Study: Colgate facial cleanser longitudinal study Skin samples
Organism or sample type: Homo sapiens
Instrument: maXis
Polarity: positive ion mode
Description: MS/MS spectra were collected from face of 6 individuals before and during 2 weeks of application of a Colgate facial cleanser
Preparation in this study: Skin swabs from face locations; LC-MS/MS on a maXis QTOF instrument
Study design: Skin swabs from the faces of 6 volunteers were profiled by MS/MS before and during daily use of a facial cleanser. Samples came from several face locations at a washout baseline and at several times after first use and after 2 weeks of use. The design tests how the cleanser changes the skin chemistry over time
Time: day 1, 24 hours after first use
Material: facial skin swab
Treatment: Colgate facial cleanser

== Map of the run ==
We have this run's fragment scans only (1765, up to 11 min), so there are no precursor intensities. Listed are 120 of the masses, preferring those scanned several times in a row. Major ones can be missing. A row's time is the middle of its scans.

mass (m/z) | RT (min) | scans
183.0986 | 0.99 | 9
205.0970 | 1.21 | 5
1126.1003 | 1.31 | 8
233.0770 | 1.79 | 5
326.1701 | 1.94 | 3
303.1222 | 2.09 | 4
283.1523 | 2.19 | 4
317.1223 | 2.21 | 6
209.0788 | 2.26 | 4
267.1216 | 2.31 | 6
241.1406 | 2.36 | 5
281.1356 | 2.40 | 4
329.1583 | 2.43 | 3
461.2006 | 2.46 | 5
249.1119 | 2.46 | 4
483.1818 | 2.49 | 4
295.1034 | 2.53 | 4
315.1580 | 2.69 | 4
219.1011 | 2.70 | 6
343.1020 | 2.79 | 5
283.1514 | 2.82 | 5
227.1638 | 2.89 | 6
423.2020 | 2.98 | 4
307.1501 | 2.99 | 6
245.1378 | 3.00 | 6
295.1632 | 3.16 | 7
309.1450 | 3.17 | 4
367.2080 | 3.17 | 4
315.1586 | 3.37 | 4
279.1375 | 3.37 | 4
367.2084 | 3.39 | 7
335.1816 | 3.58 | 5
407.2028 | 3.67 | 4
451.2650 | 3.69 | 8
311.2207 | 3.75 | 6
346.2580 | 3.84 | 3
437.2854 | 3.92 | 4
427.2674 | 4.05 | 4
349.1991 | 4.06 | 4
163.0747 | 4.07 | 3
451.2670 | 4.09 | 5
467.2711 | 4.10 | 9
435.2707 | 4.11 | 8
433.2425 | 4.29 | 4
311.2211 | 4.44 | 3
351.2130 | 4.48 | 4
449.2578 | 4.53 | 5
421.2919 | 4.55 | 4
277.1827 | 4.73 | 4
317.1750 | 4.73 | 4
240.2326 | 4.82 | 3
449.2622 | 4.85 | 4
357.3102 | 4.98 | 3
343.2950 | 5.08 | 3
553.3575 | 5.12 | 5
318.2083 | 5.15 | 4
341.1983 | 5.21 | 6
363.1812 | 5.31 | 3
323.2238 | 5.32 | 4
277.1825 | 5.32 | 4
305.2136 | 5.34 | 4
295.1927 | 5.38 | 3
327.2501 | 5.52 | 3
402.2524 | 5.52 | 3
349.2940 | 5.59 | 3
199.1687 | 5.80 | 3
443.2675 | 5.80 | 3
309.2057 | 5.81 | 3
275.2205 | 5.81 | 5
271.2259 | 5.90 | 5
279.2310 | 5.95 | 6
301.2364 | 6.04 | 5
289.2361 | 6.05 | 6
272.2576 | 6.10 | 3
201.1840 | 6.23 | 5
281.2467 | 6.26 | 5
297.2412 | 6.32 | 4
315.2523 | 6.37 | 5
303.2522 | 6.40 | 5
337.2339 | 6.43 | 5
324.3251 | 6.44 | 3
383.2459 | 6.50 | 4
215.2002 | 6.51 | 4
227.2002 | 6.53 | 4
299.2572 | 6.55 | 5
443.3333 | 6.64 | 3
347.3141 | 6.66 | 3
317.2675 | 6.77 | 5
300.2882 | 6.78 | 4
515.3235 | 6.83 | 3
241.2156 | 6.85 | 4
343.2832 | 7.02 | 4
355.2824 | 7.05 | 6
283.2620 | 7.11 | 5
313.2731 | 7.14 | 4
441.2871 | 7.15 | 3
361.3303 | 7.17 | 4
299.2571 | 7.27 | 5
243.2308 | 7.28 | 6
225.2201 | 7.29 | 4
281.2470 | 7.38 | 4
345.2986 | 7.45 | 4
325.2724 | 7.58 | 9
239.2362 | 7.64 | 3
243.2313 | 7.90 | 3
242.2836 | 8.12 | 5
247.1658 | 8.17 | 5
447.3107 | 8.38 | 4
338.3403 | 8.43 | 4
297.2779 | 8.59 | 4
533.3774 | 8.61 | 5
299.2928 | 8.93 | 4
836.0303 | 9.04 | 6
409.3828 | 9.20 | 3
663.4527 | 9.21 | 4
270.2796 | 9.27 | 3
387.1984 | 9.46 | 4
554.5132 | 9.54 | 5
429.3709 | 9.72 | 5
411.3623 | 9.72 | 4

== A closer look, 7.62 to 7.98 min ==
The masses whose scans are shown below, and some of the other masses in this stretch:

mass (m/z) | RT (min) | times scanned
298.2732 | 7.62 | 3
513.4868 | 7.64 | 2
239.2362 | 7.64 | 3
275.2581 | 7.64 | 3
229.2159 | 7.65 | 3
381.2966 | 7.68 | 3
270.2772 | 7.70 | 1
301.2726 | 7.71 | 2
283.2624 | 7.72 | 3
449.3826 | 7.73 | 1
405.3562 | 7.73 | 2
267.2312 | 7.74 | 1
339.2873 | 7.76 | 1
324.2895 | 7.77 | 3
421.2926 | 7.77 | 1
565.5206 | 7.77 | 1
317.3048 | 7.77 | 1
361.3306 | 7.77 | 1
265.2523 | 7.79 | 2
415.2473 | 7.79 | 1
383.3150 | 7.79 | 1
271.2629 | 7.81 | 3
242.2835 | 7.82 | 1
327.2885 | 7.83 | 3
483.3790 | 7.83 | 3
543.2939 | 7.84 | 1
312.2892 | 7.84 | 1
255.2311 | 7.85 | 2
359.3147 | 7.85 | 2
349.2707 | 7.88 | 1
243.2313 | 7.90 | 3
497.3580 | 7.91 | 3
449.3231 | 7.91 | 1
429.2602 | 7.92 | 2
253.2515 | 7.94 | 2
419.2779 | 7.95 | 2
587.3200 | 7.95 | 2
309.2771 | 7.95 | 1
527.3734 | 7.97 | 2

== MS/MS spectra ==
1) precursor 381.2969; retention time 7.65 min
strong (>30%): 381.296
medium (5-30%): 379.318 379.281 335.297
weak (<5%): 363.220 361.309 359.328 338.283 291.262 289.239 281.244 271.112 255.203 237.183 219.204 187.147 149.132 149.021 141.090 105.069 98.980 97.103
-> Low-mass fragments fit 149.132 C11H17+, 105.069 C8H9+.

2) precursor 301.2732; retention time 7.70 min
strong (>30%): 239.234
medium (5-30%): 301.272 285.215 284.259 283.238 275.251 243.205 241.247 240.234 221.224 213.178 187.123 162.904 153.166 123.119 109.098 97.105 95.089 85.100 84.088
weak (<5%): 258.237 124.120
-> Ion formula probably C18H37O3+. A better scan would help confirm this. Some main peaks are unassigned, so the spectrum may be mixed.

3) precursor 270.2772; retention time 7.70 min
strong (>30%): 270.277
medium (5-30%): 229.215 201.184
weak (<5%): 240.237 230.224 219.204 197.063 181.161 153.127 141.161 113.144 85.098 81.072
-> Ion formula probably C17H36NO+. A better scan would help confirm this.

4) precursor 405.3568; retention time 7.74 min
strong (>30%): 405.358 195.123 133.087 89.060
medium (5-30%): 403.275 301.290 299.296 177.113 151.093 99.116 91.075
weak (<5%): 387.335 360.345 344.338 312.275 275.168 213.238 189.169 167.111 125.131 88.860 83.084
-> [M+H]+ of C23H48O5; a weak lead is 2-[2-[2-(2-pentadecoxyethoxy)ethoxy]ethoxy]ethanol, CCCCCCCCCCCCCCCOCCOCCOCCOCCO or something close to it.
Annotated peaks:
m/z 83.084 C6H11+
m/z 91.075 C4H11O2+
m/z 99.116 C7H15+
m/z 195.123 C8H19O5+
m/z 299.296 C19H39O2+
m/z 301.290 C22H37+
m/z 405.358 C23H49O5+ (precursor)

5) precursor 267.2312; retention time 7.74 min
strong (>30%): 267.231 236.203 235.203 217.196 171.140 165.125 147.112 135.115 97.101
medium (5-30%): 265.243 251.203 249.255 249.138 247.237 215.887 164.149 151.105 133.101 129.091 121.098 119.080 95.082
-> Composition C17H31O2+; not identified further. Some main peaks are unassigned, so the spectrum may be mixed.

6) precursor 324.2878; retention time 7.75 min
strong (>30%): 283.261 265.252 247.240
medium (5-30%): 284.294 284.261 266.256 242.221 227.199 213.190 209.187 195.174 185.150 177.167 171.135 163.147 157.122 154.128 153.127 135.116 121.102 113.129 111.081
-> Ion formula probably C20H38NO2+.
Annotated peaks:
m/z 111.081 C7H11O+
m/z 121.102 C9H13+
m/z 135.116 C10H15+
m/z 153.127 C10H17O+
m/z 157.122 C9H17O2+
m/z 163.147 C12H19+
m/z 195.174 C13H23O+
m/z 227.199 C14H27O2+ (C6H11N lost)
m/z 247.240 C18H31+ (C2H7NO2 lost)
m/z 265.252 C18H33O+ (C2H5NO lost)
m/z 283.261 C18H35O2+ (C2H3N lost)

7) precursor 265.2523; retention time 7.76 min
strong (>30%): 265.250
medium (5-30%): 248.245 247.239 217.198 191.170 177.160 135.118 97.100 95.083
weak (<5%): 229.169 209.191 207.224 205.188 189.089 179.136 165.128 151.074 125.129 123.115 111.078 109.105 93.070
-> Composition C18H33O+; not identified further.

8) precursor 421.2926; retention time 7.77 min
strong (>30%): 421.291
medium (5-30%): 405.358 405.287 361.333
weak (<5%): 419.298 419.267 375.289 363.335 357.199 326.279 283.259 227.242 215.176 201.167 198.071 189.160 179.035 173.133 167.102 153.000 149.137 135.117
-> Ion formula probably C23H42NaO5+. This ion alone may not settle the call.

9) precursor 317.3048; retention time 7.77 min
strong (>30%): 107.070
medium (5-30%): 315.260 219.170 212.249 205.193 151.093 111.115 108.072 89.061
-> Ion C19H41O3+, likely [M+H]+ of C19H40O3; structure open. A better scan would help confirm this.
Candidates for C19H40O3 [M+H]+, with the chance of each:
2-(2-pentadecoxyethoxy)ethanol, CCCCCCCCCCCCCCCOCCOCCO, p=0.24
2-[2-(3,7,11-trimethyldodecoxy)ethoxy]ethanol, CC(C)CCCC(C)CCCC(C)CCOCCOCCO, p=0.06
CC(C)CCCCCCCCCCCCOCCOCCO (in silico), p=0.03
not listed, p=0.67
Annotated peaks:
m/z 107.070 C4H11O3+

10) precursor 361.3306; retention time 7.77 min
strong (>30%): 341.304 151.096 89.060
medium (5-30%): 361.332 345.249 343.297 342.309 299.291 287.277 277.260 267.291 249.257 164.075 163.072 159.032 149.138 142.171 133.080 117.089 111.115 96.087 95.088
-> Composition C21H45O4+; not identified further. A better scan would help confirm this.

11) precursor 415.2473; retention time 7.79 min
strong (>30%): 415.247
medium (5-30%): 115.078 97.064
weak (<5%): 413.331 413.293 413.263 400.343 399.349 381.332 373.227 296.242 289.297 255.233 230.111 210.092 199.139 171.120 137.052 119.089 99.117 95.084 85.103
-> Ion formula probably C25H35O5+.

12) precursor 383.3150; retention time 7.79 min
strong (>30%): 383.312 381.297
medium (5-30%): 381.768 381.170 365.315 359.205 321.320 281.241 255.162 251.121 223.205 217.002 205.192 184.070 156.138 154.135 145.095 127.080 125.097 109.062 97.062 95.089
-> Ion formula probably C23H43O4+. A better scan would help confirm this.

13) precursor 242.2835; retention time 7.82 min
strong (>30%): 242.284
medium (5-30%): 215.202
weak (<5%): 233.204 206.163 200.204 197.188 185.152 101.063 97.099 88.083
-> Ion formula probably C16H36N+.

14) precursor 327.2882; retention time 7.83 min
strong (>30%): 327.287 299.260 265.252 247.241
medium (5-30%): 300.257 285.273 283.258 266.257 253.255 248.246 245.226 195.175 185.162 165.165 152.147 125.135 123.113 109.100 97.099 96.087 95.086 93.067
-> Ion C20H39O3+, likely [M+H]+ of C20H38O3; structure open.
Annotated peaks:
m/z 95.086 C7H11+
m/z 109.100 C8H13+
m/z 165.165 C12H21+
m/z 195.175 C13H23O+
m/z 245.226 C18H29+
m/z 247.241 C18H31+
m/z 265.252 C18H33O+ (C2H6O2 lost)
m/z 299.260 C18H35O3+ (C2H4 lost)
m/z 327.287 C20H39O3+ (precursor)

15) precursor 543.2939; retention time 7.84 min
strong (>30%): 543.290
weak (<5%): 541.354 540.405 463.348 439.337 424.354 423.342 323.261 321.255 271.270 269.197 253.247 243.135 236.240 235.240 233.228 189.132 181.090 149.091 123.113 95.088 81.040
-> Low-mass fragments fit 149.091 C5H13N2O3+.

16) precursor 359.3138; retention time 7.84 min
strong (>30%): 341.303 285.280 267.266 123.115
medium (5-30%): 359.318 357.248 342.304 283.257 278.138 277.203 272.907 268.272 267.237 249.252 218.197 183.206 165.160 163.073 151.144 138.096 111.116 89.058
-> Ion C21H43O4+, likely [M+H]+ of C21H42O4; structure open. A better scan would help confirm this.
Annotated peaks:
m/z 111.116 C8H15+
m/z 123.115 C9H15+
m/z 267.266 C18H35O+ (C3H8O3 lost)
m/z 285.280 C18H37O2+ (C3H6O2 lost)
m/z 341.303 C21H41O3+ (H2O lost)
m/z 359.318 C21H43O4+ (precursor)

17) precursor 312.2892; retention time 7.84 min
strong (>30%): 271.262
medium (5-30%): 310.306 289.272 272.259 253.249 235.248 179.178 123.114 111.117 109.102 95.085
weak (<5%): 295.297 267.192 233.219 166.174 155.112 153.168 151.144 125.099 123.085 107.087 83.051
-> Composition C19H38NO2+; not identified further. A better scan would help confirm this.
Annotated peaks:
m/z 95.085 C7H11+
m/z 109.102 C8H13+
m/z 111.117 C8H15+
m/z 179.178 C13H23+
m/z 271.262 C17H35O2+ (C2H3N lost)
m/z 272.259 C16H34NO2+ (C3H4 lost)

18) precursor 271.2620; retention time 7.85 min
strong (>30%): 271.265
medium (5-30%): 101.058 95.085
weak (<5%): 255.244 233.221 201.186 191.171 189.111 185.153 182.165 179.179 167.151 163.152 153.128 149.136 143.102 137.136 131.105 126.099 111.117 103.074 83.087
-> Ion formula probably C17H35O2+.

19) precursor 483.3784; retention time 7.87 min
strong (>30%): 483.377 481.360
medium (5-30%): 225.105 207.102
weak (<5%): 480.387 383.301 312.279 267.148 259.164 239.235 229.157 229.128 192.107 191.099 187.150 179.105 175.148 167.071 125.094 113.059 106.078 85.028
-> Ion formula probably C30H52NaO3+. A better scan would help confirm this.

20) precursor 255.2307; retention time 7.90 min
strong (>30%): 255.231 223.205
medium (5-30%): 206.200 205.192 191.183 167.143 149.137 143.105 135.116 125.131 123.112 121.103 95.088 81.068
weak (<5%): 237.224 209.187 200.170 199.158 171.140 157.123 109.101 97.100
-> Tentatively the lipid FA 15:1 methyl ester (C16H30O2, [M+H]+). A better scan would help confirm this.
Annotated peaks:
m/z 97.100 C7H13+
m/z 109.101 C8H13+
m/z 125.131 C9H17+
m/z 135.116 C10H15+
m/z 143.105 C8H15O2+
m/z 157.123 C9H17O2+ (C7H14 lost)
m/z 167.143 C11H19O+ (C5H12O lost)
m/z 223.205 C15H27O+ (CH4O lost)
m/z 255.231 C16H31O2+ (precursor)

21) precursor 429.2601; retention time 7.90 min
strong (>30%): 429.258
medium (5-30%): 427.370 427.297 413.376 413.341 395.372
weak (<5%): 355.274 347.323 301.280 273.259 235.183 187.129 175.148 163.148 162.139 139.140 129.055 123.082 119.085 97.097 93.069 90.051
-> Low-mass fragments fit 163.148 C12H19+, 123.082 C8H11O+, 119.085 C9H11+.

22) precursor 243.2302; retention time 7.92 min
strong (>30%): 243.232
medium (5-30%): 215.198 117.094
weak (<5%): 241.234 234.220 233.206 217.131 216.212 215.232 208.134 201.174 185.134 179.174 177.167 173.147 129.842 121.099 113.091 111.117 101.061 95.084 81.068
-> Ion formula probably C15H31O2+.

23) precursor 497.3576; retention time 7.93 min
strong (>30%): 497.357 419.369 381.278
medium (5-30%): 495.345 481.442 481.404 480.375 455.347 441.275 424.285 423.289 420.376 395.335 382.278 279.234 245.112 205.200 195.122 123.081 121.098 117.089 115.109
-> Composition C30H50NaO4+; not identified further. A better scan would help confirm this.

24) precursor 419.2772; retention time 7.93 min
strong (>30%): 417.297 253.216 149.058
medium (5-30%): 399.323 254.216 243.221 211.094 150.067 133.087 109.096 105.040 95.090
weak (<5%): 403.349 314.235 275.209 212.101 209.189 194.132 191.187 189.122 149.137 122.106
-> Ion formula probably C25H39O5+. A better scan would help confirm this. Some main peaks are unassigned, so the spectrum may be mixed.

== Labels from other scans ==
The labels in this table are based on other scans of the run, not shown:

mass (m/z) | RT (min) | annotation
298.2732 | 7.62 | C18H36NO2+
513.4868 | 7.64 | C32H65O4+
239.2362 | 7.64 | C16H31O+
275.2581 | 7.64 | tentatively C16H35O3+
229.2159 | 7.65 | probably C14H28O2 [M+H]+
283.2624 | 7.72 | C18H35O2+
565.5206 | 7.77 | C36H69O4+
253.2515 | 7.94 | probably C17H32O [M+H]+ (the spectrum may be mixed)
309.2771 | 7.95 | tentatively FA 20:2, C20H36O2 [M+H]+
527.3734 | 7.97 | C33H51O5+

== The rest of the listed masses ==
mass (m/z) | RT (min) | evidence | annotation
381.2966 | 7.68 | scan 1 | unknown
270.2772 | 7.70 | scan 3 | tentatively C17H36NO+
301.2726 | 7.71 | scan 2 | tentatively C18H37O3+ (the spectrum may be mixed)
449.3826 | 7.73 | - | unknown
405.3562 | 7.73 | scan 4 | tentatively 2-[2-[2-(2-pentadecoxyethoxy)ethoxy]ethoxy]ethanol or an isomer, C23H48O5 [M+H]+, usually a lab contaminant
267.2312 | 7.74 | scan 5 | probably C17H31O2+ (the spectrum may be mixed)
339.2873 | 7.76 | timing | probably [M+Na]+ of the molecule that gives 317.3048 (C19H40O3)
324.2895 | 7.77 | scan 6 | tentatively C20H38NO2+
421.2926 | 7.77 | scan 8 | tentatively C23H42NaO5+
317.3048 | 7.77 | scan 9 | probably C19H40O3 [M+H]+
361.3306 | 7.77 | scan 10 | probably C21H45O4+
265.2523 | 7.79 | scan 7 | probably C18H33O+
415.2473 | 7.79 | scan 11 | tentatively C25H35O5+
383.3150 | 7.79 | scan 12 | tentatively C23H43O4+
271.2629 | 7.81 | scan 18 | tentatively C17H35O2+
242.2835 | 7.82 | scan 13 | tentatively C16H36N+
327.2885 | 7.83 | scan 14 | probably C20H38O3 [M+H]+
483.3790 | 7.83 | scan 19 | tentatively C30H52NaO3+
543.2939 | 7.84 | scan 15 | unknown
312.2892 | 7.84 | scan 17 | probably C19H38NO2+
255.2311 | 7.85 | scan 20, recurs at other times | tentatively FA 15:1 methyl ester, C16H30O2 [M+H]+ (perhaps background, or a peak's tail)
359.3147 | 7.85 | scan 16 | probably C21H42O4 [M+H]+
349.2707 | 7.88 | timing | probably [M+Na]+ of the molecule that gives 327.2885 (C20H38O3)
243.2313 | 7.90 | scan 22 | tentatively C15H31O2+
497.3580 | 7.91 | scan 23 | probably C30H50NaO4+
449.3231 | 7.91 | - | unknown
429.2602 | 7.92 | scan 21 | unknown
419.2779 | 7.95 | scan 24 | tentatively C25H39O5+ (the spectrum may be mixed)
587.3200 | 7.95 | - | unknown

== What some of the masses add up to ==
- At 7.77 min, 2 masses probably come from one molecule, C19H40O3: 317.3048 [M+H]+ and 339.2873 [M+Na]+.
- At 7.83 min, 2 masses probably come from one molecule, C20H38O3: 327.2885 [M+H]+ and 349.2707 [M+Na]+.